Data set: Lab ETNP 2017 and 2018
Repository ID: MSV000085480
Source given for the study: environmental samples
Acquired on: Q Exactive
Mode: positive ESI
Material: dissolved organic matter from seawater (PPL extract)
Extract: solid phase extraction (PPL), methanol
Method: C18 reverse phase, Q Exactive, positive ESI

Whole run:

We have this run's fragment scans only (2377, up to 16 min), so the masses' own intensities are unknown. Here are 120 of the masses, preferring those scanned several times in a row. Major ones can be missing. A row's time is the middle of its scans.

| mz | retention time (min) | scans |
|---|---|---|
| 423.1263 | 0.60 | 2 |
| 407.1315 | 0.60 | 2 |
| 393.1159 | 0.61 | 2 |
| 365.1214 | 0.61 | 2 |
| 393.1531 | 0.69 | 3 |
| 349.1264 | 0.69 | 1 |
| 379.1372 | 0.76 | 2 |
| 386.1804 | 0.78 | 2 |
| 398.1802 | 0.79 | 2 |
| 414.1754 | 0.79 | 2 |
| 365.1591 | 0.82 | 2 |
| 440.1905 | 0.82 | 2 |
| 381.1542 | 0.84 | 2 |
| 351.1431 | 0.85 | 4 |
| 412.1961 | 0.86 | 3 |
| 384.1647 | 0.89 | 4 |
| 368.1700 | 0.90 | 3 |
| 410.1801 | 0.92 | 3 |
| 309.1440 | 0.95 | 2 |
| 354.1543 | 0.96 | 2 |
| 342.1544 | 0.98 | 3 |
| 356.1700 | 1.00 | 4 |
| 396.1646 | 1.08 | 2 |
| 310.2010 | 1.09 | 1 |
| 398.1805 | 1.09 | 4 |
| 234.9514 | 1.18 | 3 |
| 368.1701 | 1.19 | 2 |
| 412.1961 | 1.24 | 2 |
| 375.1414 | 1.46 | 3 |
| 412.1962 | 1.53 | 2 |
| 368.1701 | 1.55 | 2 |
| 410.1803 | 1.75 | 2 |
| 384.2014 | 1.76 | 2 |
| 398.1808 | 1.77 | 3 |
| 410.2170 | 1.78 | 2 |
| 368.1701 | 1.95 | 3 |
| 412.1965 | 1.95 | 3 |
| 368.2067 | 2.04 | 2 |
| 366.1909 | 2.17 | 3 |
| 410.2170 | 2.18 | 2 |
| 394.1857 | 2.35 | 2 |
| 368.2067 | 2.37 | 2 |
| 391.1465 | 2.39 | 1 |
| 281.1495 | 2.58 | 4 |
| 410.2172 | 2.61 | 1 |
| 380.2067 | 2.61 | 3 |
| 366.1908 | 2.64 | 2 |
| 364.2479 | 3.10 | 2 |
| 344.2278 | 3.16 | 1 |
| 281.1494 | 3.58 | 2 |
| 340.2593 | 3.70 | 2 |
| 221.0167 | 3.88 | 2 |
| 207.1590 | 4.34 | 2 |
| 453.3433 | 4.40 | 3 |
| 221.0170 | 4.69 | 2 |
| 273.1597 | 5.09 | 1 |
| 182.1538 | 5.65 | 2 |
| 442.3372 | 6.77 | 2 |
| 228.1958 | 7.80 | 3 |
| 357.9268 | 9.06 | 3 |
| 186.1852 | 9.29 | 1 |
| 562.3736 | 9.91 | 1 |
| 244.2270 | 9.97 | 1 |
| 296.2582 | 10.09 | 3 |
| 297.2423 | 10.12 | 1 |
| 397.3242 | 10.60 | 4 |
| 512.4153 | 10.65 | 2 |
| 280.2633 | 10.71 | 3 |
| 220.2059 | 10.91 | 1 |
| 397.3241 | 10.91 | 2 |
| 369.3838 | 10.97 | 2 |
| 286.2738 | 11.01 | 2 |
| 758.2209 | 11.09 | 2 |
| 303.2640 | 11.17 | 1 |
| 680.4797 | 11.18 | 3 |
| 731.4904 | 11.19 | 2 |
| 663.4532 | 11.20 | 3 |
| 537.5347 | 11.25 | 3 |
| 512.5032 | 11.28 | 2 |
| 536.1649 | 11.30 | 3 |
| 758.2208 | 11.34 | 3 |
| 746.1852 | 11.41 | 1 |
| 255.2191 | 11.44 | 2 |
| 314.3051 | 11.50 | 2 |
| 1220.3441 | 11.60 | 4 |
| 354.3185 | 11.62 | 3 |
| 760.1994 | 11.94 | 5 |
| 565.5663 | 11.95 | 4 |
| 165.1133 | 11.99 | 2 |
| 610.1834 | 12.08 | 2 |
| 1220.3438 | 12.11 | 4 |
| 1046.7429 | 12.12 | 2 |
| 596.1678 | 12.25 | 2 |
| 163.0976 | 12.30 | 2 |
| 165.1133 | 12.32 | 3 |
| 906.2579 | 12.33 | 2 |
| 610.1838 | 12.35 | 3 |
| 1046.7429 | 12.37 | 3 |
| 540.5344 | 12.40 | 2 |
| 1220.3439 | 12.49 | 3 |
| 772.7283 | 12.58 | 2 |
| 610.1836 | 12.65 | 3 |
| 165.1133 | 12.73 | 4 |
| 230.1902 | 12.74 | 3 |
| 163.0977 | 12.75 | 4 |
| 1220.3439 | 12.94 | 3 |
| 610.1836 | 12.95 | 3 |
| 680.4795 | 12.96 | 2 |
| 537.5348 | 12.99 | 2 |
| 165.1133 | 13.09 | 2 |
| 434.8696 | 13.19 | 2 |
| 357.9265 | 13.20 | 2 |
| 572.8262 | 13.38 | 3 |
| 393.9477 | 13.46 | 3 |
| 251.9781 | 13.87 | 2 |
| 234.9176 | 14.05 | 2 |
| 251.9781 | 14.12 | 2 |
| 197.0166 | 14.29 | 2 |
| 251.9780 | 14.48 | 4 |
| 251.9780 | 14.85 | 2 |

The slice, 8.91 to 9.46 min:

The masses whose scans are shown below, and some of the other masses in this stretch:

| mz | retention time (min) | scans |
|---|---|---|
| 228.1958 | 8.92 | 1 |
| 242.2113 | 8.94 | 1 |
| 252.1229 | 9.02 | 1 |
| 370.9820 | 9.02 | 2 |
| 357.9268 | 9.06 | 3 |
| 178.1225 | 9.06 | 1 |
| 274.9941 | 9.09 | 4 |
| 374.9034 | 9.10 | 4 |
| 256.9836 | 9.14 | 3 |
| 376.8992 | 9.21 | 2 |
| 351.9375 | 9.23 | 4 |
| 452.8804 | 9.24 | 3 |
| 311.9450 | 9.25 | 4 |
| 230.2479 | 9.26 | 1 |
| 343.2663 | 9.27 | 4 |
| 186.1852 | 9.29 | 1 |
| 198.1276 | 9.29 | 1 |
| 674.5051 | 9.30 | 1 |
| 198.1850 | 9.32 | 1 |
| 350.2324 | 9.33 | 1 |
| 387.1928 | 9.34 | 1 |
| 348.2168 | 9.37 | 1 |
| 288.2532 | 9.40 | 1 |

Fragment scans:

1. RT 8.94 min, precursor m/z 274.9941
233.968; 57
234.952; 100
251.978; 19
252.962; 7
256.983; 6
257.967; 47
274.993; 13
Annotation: Reads as inorganic or metal-containing ion.

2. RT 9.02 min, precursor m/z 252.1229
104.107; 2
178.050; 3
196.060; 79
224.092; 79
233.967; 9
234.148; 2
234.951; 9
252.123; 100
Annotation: Likely CCOC(=O)c1cc(C(=O)OCC)c(C)nc1C (C13H17NO4, [M+H]+).
Peak formulas, by exact mass:
m/z 196.060 C9H10NO4+
m/z 224.092 C11H14NO4+
m/z 252.123 C13H18NO4+ precursor
Structure candidates for C13H17NO4 [M+H]+, most likely first:
CCOC(=O)c1cc(C(=O)OCC)c(C)nc1C: 73%
diethyl 2-ethylpyridine-3,5-dicarboxylate, CCOC(=O)c1cnc(CC)c(C(=O)OCC)c1: 8%
none of these: 19%

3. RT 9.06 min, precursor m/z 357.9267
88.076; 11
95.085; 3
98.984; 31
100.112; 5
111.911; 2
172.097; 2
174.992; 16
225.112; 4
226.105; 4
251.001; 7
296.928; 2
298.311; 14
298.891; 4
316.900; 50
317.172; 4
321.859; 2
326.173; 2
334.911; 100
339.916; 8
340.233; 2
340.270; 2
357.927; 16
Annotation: Reads as inorganic or metal-containing ion.

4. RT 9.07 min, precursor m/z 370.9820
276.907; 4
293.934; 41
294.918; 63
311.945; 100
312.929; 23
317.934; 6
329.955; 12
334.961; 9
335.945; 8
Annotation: Reads as inorganic or metal-containing ion.

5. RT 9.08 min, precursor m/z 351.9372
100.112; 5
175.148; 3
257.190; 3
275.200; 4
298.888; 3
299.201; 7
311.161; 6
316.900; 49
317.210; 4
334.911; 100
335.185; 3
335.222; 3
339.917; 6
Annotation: Reads as inorganic or metal-containing ion.

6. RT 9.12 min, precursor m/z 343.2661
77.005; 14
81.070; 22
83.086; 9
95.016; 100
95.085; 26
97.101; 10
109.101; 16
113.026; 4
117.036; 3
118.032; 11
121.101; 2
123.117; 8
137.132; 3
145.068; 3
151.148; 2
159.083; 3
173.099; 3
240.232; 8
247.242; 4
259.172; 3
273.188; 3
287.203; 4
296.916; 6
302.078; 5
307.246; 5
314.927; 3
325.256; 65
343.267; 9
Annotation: Ion C20H39O2S+, likely [M+H]+ of C20H38O2S; structure open.
Peak formulas, by exact mass:
m/z 77.005 C2H5OS+
m/z 81.070 C6H9+
m/z 83.086 C6H11+
m/z 95.016 C2H7O2S+
m/z 95.085 C7H11+
m/z 97.101 C7H13+
m/z 109.101 C8H13+
m/z 123.117 C9H15+
m/z 247.242 C18H31+
m/z 325.256 C20H37OS+
m/z 343.267 C20H39O2S+ precursor
Structure candidates for C20H38O2S [M+H]+, most likely first:
CCCCCC=CCC=CCCCCCCCCS(=O)CCO (in silico): 18%
none of these: 82%

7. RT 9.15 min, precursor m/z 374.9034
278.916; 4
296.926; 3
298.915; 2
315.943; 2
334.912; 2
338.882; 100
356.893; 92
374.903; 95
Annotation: Reads as inorganic or metal-containing ion.

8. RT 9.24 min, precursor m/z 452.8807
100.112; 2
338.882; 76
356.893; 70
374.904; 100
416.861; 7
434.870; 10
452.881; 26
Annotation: Reads as inorganic or metal-containing ion.

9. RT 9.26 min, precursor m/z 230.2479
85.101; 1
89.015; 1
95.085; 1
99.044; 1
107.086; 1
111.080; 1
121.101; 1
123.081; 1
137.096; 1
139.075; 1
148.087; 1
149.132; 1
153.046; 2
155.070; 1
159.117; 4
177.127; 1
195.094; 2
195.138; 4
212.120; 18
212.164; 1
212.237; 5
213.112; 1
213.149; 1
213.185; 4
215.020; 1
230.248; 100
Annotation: Ion formula probably C14H32NO+.

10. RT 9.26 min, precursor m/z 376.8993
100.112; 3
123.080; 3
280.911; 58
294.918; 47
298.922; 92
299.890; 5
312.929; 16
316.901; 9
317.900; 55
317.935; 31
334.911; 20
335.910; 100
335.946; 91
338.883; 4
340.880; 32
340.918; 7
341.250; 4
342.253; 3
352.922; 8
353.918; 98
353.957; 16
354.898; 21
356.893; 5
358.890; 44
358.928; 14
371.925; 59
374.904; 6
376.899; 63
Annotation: Reads as inorganic or metal-containing ion.

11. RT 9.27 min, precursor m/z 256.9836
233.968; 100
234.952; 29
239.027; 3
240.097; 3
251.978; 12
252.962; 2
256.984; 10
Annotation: Reads as inorganic or metal-containing ion.

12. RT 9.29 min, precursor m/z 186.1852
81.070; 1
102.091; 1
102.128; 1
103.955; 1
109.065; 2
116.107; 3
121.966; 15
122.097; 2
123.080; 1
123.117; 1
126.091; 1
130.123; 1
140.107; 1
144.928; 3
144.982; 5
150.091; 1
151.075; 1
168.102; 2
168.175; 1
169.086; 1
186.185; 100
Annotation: Ion formula C11H24NO+; adduct and structure open.

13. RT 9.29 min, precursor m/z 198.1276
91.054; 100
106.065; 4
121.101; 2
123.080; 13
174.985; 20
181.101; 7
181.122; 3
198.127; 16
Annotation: Ion formula C14H16N+; adduct and structure open. Class: Benzene and substituted derivatives.
Peak formulas, by exact mass:
m/z 91.054 C7H7+
m/z 181.101 C14H13+
m/z 198.127 C14H16N+ precursor

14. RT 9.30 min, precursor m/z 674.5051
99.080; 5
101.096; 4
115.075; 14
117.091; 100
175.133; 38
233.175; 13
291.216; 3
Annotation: Likely PPG (11), CC(O)COC(C)COC(C)COC(C)COC(C)COC(C)COC(C)COC(C)COC(C)COC(C)COC(C)CO (C33H68O12, [M+NH4]+). Class: Organooxygen compounds.
Peak formulas, by exact mass:
m/z 99.080 C6H11O+
m/z 101.096 C6H13O+
m/z 115.075 C6H11O2+
m/z 117.091 C6H13O2+
m/z 175.133 C9H19O3+
m/z 233.175 C12H25O4+
Structure candidates for C33H68O12 [M+NH4]+, most likely first:
PPG (11), CC(O)COC(C)COC(C)COC(C)COC(C)COC(C)COC(C)COC(C)COC(C)COC(C)COC(C)CO: 71%
none of these: 29%

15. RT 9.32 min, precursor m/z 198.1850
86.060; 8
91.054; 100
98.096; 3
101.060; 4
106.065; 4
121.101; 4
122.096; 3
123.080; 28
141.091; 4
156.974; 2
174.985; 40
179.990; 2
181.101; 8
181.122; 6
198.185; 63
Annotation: Ion formula probably C12H24NO+.
Peak formulas, by exact mass:
m/z 86.060 C4H8NO+
m/z 91.054 C7H7+
m/z 121.101 C9H13+
m/z 198.185 C12H24NO+ precursor

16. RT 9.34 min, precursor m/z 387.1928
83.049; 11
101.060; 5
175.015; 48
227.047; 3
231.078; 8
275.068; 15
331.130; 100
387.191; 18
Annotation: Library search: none. Formula candidates: C19H32O6P+, score 0.61; C24H28NaO3+, score 0.09. If C19H32O6P+: fragment formulas: 331.130 C15H24O6P+, 275.068 C11H16O6P+, 231.078 C10H16O4P+, 175.015 C6H8O4P+, 101.060 C5H9O2+, 83.049 C5H7O+. Precursor loses C4H8 to 331.130.

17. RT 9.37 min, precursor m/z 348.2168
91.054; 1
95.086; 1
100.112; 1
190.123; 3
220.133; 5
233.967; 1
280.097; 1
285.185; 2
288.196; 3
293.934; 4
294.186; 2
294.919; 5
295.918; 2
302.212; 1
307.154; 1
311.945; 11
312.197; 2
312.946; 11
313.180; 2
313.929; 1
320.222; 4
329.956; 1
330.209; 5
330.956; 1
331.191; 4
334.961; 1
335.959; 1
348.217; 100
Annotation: Ion formula probably C20H30NO4+.

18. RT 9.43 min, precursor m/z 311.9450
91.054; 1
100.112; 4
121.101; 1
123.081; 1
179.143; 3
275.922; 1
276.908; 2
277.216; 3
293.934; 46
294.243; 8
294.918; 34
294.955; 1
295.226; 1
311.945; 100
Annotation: Reads as inorganic or metal-containing ion.

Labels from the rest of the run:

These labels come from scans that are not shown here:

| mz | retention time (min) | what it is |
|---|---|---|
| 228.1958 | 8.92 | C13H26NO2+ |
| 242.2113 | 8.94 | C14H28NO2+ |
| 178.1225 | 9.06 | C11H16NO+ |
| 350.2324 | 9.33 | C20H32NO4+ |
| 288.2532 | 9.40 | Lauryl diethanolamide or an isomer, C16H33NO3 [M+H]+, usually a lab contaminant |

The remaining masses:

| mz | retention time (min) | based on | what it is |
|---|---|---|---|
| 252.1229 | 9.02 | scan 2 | likely CCOC(=O)c1cc(C(=O)OCC)c(C)nc1C, C13H17NO4 [M+H]+ |
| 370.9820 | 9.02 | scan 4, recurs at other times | probably an inorganic or metal-containing ion (perhaps background, or a peak's tail) |
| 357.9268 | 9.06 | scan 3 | probably an inorganic or metal-containing ion |
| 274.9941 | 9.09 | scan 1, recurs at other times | probably an inorganic or metal-containing ion (perhaps background, or a peak's tail) |
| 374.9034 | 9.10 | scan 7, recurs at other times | probably an inorganic or metal-containing ion (perhaps background, or a peak's tail) |
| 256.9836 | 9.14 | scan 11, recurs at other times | probably an inorganic or metal-containing ion (perhaps background, or a peak's tail) |
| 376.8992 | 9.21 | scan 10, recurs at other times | probably an inorganic or metal-containing ion (perhaps background, or a peak's tail) |
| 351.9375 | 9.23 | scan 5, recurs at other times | probably an inorganic or metal-containing ion (perhaps background, or a peak's tail) |
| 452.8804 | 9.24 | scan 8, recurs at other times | probably an inorganic or metal-containing ion (perhaps background, or a peak's tail) |
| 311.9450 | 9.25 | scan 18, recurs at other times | probably an inorganic or metal-containing ion (perhaps background, or a peak's tail) |
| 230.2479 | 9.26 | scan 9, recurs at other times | tentatively C14H32NO+ (perhaps background, or a peak's tail) |
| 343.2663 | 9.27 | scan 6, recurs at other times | probably C20H38O2S [M+H]+ (perhaps background, or a peak's tail) |
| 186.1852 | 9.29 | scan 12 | probably C11H24NO+ |
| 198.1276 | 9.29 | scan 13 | C14H16N+ |
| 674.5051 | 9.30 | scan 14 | likely PPG (11), C33H68O12 [M+NH4]+, usually a lab contaminant |
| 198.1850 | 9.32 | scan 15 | tentatively C12H24NO+ |
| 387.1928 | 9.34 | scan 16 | unknown |
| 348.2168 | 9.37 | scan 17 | tentatively C20H30NO4+ |